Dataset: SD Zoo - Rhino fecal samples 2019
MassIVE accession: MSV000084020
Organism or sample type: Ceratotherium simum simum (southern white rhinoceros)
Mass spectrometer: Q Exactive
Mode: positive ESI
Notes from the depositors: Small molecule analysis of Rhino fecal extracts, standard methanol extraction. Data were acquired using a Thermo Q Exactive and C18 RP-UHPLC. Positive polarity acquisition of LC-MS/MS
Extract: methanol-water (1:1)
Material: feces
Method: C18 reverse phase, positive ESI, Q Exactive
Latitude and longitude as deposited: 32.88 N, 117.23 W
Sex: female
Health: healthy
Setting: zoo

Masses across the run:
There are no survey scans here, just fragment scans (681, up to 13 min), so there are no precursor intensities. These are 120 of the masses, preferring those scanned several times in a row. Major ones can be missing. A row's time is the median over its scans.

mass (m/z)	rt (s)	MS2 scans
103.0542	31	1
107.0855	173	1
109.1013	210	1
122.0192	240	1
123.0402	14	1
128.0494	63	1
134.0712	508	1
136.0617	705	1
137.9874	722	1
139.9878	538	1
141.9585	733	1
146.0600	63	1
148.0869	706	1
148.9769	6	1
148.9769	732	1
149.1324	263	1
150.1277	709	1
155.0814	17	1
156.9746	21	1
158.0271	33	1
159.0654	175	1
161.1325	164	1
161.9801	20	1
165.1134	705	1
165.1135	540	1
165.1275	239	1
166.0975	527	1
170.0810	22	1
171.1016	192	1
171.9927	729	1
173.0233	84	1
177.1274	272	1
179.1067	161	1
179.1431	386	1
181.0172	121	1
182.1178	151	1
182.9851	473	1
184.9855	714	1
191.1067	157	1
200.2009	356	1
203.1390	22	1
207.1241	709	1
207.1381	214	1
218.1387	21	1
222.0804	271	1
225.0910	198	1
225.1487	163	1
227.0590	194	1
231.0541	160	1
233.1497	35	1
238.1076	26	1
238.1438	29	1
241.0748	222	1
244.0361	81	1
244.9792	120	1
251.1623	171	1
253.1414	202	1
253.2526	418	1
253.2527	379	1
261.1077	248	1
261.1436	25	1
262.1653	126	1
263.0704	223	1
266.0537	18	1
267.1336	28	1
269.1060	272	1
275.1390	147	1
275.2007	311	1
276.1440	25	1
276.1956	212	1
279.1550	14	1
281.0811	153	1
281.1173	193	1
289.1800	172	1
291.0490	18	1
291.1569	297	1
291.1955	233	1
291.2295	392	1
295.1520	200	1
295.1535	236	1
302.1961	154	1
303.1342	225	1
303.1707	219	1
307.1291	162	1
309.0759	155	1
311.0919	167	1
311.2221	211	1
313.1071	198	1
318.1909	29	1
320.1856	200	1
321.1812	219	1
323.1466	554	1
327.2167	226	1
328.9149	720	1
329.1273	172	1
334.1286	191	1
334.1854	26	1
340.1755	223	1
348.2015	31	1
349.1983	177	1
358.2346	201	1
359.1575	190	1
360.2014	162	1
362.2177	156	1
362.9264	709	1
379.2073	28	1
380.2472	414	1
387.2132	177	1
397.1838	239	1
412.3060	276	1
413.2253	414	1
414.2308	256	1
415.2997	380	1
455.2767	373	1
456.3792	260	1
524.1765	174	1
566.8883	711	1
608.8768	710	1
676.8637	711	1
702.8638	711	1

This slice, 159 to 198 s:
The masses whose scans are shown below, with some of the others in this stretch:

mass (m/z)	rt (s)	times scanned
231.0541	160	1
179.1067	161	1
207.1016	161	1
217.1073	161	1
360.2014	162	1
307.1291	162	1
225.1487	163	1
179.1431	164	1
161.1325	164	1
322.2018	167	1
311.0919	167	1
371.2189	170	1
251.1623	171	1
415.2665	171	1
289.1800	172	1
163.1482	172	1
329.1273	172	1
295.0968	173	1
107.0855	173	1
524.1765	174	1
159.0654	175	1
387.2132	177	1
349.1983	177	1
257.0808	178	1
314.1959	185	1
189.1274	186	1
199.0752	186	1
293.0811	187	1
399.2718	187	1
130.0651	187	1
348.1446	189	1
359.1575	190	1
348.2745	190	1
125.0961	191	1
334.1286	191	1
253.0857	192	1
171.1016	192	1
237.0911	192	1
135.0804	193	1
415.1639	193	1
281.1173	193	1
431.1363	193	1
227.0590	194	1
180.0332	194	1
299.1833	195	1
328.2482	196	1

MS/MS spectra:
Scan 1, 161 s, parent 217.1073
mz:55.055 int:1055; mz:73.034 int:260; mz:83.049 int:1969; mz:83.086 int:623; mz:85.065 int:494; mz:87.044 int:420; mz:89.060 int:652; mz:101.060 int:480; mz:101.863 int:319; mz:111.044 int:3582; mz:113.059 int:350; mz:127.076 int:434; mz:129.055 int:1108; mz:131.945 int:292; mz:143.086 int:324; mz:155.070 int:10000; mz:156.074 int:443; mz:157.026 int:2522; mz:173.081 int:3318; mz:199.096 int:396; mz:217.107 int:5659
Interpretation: Composition C10H17O5+; not identified further.
Peak formulas, by exact mass: m/z 217.107 precursor; m/z 173.081 C8H13O4+ (loss of C2H4O); m/z 155.070 C8H11O3+ (loss of C2H6O2); m/z 129.055 C6H9O3+ (loss of C4H8O2); m/z 127.076 C7H11O2+ (loss of C3H6O3); m/z 111.044 C6H7O2+; m/z 101.060 C5H9O2+; m/z 89.060 C4H9O2+; m/z 87.044 C4H7O2+; m/z 85.065 C5H9O+; m/z 83.086 C6H11+; m/z 83.049 C5H7O+; m/z 55.055 C4H7+

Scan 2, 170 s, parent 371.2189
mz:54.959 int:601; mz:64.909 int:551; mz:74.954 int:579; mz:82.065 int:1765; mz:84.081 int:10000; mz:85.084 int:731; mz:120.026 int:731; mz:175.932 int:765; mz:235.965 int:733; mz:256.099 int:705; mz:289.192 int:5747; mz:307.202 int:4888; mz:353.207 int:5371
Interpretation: Composition C18H31N2O6+; not identified further.
Peak formulas, by exact mass: m/z 353.207 C18H29N2O5+ (loss of H2O); m/z 307.202 C17H27N2O3+ (loss of CH2O2 + H2O); m/z 289.192 C17H25N2O2+; m/z 84.081 C5H10N+; m/z 82.065 C5H8N+

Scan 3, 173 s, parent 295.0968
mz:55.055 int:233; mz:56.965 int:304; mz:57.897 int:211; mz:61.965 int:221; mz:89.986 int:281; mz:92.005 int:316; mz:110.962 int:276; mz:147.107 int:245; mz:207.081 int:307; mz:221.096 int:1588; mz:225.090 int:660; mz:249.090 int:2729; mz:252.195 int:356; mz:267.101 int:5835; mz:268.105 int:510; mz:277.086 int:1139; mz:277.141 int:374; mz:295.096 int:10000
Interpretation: Tentative composition C18H15O4+. This ion alone may not settle the call.
Peak formulas, by exact mass: m/z 295.096 precursor; m/z 277.086 C18H13O3+ (loss of H2O); m/z 267.101 C17H15O3+ (loss of CO); m/z 225.090 C15H13O2+ (loss of C3H2O2); m/z 221.096 C16H13O+ (loss of C2H2O3); m/z 207.081 C15H11O+ (loss of C3H4O3)

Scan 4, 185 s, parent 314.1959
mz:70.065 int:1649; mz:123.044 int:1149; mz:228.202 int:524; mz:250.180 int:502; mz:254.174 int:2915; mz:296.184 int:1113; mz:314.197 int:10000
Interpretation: Composition C16H28NO5+; not identified further. A better scan would help confirm this.
Peak formulas, by exact mass: m/z 314.197 precursor; m/z 254.174 C14H24NO3+ (loss of C2H4O2); m/z 250.180 C15H24NO2+ (loss of CH2O2 + H2O); m/z 123.044 C7H7O2+; m/z 70.065 C4H8N+

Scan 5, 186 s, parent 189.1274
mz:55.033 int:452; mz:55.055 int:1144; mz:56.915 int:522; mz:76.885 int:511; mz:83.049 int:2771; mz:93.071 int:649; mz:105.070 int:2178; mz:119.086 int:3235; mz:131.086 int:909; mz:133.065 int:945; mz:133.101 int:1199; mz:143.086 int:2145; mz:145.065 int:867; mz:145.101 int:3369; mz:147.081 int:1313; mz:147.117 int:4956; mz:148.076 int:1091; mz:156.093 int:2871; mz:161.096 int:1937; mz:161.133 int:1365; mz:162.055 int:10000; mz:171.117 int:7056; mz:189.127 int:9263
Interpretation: Composition C13H17O+; not identified further.
Peak formulas, by exact mass: m/z 189.127 precursor; m/z 171.117 C13H15+ (loss of H2O); m/z 161.133 C12H17+ (loss of CO); m/z 161.096 C11H13O+ (loss of C2H4); m/z 156.093 C12H12+•; m/z 147.117 C11H15+ (loss of C2H2O); m/z 147.081 C10H11O+ (loss of C3H6); m/z 145.101 C11H13+ (loss of C2H4O); m/z 145.065 C10H9O+ (loss of C3H8); m/z 143.086 C11H11+ (loss of C2H6O); m/z 133.101 C10H13+ (loss of C3H4O); m/z 133.065 C9H9O+ (loss of C4H8); m/z 131.086 C10H11+ (loss of C3H6O); m/z 119.086 C9H11+ (loss of C4H6O); m/z 105.070 C8H9+ (loss of C5H8O); m/z 93.071 C7H9+ (loss of C6H8O); m/z 83.049 C5H7O+; m/z 55.055 C4H7+

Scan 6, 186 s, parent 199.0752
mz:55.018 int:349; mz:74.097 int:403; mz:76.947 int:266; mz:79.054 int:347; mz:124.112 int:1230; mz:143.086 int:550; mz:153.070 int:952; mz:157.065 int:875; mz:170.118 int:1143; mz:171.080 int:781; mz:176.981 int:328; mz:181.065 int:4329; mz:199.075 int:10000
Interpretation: C13H11O2+; most likely C13H10O2 as [M+H]+. No structure assigned.
Peak formulas, by exact mass: m/z 199.075 precursor; m/z 181.065 C13H9O+ (loss of H2O); m/z 171.080 C12H11O+ (loss of CO); m/z 157.065 C11H9O+ (loss of C2H2O); m/z 153.070 C12H9+ (loss of CH2O2); m/z 143.086 C11H11+ (loss of C2O2); m/z 79.054 C6H7+; m/z 55.018 C3H3O+

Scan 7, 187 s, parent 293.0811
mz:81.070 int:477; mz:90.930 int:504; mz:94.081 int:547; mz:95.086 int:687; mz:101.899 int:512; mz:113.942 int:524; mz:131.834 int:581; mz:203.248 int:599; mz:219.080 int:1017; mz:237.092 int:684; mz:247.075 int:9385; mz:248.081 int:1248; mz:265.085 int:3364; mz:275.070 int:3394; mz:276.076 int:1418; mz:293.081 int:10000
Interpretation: C18H13O4+; most likely C18H12O4 as [M+H]+. No structure assigned.
Structure candidates for C18H12O4 [M+H]+, most likely first: 0.46 Polyporic acid, O=C1C(O)=C(c2ccccc2)C(=O)C(O)=C1c1ccccc1; 0.16 Tanshinol A, Cc1coc2c1C(=O)C(=O)c1c-2ccc2c(CO)cccc12; 0.05 2,3-dihydroxy-2,3-dihydrochrysene-1,4-dione, O=C1c2ccc3c(ccc4ccccc43)c2C(=O)C(O)C1O; 0.33 not listed
Peak formulas, by exact mass: m/z 293.081 precursor; m/z 275.070 C18H11O3+ (loss of H2O); m/z 265.085 C17H13O3+ (loss of CO); m/z 247.075 C17H11O2+ (loss of CH2O2); m/z 219.080 C16H11O+ (loss of C2H2O3)

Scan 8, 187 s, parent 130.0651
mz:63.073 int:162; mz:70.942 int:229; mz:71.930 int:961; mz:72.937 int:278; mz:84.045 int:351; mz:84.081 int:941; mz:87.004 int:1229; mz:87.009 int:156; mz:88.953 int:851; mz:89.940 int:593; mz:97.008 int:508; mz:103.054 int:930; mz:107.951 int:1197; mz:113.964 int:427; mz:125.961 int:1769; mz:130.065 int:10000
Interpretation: Tentative composition C9H8N+.

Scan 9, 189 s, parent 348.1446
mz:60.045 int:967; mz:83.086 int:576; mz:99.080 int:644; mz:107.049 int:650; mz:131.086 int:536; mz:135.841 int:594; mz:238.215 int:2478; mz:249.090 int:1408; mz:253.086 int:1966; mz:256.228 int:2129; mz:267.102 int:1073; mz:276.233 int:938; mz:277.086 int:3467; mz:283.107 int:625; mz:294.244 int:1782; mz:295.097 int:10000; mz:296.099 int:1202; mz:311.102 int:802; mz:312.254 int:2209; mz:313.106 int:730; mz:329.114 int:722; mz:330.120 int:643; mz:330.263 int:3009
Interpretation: C18H22NO6+; most likely C18H18O6 as [M+NH4]+. No structure assigned.
Structure candidates for C18H18O6 [M+NH4]+, most likely first: 0.12 O=C(O)CCc1ccc(O)c(-c2cc(CCC(=O)O)ccc2O)c1; 0.88 not listed
Peak formulas, by exact mass: m/z 295.097 C18H15O4+ (loss of 2 H2O + NH3); m/z 277.086 C18H13O3+; m/z 267.102 C17H15O3+; m/z 253.086 C16H13O3+; m/z 249.090 C17H13O2+; m/z 131.086 C10H11+; m/z 107.049 C7H7O+; m/z 99.080 C6H11O+; m/z 83.086 C6H11+

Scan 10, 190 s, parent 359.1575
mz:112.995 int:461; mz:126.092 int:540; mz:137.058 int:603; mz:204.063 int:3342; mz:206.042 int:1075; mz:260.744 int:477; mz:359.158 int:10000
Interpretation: Tentative composition C17H24N2NaO5+. A better scan would help confirm this.
Peak formulas, by exact mass: m/z 359.158 precursor; m/z 206.042 C8H9NNaO4+; m/z 204.063 C9H11NNaO3+; m/z 137.058 C6H10NaO2+; m/z 126.092 C7H12NO+

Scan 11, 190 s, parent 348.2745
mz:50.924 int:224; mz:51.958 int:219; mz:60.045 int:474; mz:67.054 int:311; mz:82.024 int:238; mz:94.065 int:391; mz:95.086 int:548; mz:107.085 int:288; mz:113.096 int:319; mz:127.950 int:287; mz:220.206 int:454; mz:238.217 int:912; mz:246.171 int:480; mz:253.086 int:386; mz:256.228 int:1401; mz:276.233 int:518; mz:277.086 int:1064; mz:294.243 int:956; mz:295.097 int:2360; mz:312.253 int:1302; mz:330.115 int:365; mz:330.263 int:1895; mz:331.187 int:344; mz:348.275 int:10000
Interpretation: C18H38NO5+; most likely C18H37NO5 as [M+H]+. No structure assigned.
Structure candidates for C18H37NO5 [M+H]+, most likely first: 0.18 OCCCCCCCCCCCCC(O)C1NC(CO)C(O)C1O; 0.13 Broussonetine M, OCCCC(O)CCCCCCCCCC1NC(CO)C(O)C1O; 0.08 OCCCCC(O)CCCCCCCCC1NC(CO)C(O)C1O; 0.61 not listed
Peak formulas, by exact mass: m/z 348.275 precursor; m/z 330.263 C18H36NO4+ (loss of H2O); m/z 312.253 C18H34NO3+ (loss of 2 H2O); m/z 294.243 C18H32NO2+ (loss of 3 H2O); m/z 276.233 C18H30NO+; m/z 256.228 C15H30NO2+ (loss of C3H8O3); m/z 246.171 C12H24NO4+; m/z 238.217 C15H28NO+; m/z 220.206 C15H26N+; m/z 113.096 C7H13O+; m/z 107.085 C8H11+; m/z 95.086 C7H11+; m/z 94.065 C6H8N+; m/z 67.054 C5H7+; m/z 60.045 C2H6NO+

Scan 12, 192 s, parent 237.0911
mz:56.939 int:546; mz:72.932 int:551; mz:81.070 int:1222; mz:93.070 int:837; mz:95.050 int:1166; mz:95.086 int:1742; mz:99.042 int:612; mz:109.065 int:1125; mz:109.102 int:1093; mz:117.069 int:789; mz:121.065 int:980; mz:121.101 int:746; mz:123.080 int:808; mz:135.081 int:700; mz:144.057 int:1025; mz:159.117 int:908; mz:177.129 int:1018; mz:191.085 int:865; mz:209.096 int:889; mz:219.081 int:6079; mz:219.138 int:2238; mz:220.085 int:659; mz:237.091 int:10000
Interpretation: C16H13O2+; most likely C16H12O2 as [M+H]+. No structure assigned.

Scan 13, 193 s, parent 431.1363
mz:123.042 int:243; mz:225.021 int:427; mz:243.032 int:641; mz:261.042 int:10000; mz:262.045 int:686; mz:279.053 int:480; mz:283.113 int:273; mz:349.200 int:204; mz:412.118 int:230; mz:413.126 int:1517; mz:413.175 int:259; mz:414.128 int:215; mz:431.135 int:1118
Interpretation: Candidate ion formulas, none certain: C18H24N4NaO5S+, score 0.11. Precursor loses H2O to 413.126.

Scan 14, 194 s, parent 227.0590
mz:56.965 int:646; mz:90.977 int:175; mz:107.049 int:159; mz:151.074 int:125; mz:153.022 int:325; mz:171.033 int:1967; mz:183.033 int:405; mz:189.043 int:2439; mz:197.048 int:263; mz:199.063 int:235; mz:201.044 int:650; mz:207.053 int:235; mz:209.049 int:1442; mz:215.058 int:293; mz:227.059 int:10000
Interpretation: Reads as metal adduct ion.

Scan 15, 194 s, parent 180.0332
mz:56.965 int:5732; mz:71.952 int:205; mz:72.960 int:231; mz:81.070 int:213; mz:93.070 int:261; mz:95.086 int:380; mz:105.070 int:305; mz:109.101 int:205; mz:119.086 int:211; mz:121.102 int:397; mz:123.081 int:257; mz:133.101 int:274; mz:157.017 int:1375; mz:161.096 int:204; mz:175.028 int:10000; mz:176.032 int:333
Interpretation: Probably not a sample metabolite as such: calcium adduct ion, CaC7H10NO2+.

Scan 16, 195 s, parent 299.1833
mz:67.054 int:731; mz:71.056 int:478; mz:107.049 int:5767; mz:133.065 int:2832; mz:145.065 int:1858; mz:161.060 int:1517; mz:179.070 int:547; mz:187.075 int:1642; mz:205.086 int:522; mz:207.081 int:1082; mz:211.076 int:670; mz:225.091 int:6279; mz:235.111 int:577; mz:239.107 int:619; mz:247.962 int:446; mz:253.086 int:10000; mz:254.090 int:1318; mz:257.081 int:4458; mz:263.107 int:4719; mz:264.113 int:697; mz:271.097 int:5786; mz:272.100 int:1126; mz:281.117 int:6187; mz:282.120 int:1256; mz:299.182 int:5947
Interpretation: Low-mass fragments fit 67.054 C5H7+.

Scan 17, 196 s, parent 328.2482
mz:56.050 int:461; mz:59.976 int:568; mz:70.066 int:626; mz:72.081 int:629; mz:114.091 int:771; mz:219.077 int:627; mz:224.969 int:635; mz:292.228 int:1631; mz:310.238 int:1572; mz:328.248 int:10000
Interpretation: Composition C18H34NO4+; not identified further.
Peak formulas, by exact mass: m/z 328.248 precursor; m/z 310.238 C18H32NO3+ (loss of H2O); m/z 292.228 C18H30NO2+ (loss of 2 H2O); m/z 114.091 C6H12NO+; m/z 72.081 C4H10N+; m/z 70.066 C4H8N+; m/z 56.050 C3H6N+

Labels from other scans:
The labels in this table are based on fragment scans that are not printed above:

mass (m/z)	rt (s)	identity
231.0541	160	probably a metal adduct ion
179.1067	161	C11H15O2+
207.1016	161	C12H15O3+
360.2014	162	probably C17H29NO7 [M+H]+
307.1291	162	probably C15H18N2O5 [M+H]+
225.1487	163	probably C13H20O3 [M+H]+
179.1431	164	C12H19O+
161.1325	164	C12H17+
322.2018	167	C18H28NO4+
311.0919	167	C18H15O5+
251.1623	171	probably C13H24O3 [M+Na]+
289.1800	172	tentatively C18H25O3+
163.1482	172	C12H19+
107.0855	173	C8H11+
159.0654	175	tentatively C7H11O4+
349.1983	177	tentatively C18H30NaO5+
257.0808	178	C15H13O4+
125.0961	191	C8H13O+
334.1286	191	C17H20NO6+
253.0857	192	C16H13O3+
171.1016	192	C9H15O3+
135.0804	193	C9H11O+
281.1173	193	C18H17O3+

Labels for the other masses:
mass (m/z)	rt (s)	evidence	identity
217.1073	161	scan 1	C10H17O5+
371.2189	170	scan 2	C18H31N2O6+
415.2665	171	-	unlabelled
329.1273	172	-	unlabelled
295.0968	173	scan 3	tentatively C18H15O4+
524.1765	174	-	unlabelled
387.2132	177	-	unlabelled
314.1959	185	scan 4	probably C16H28NO5+
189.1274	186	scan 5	C13H17O+
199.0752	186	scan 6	probably C13H10O2 [M+H]+
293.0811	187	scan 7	probably C18H12O4 [M+H]+
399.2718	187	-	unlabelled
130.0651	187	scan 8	tentatively C9H8N+
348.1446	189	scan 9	probably C18H18O6 [M+NH4]+
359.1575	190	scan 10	tentatively C17H24N2NaO5+
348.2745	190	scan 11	probably C18H37NO5 [M+H]+
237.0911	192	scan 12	probably C16H12O2 [M+H]+
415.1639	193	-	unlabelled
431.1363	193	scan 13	unlabelled
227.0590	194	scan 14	probably a metal adduct ion
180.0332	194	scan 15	probably a calcium adduct ion
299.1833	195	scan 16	unlabelled
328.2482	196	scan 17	C18H34NO4+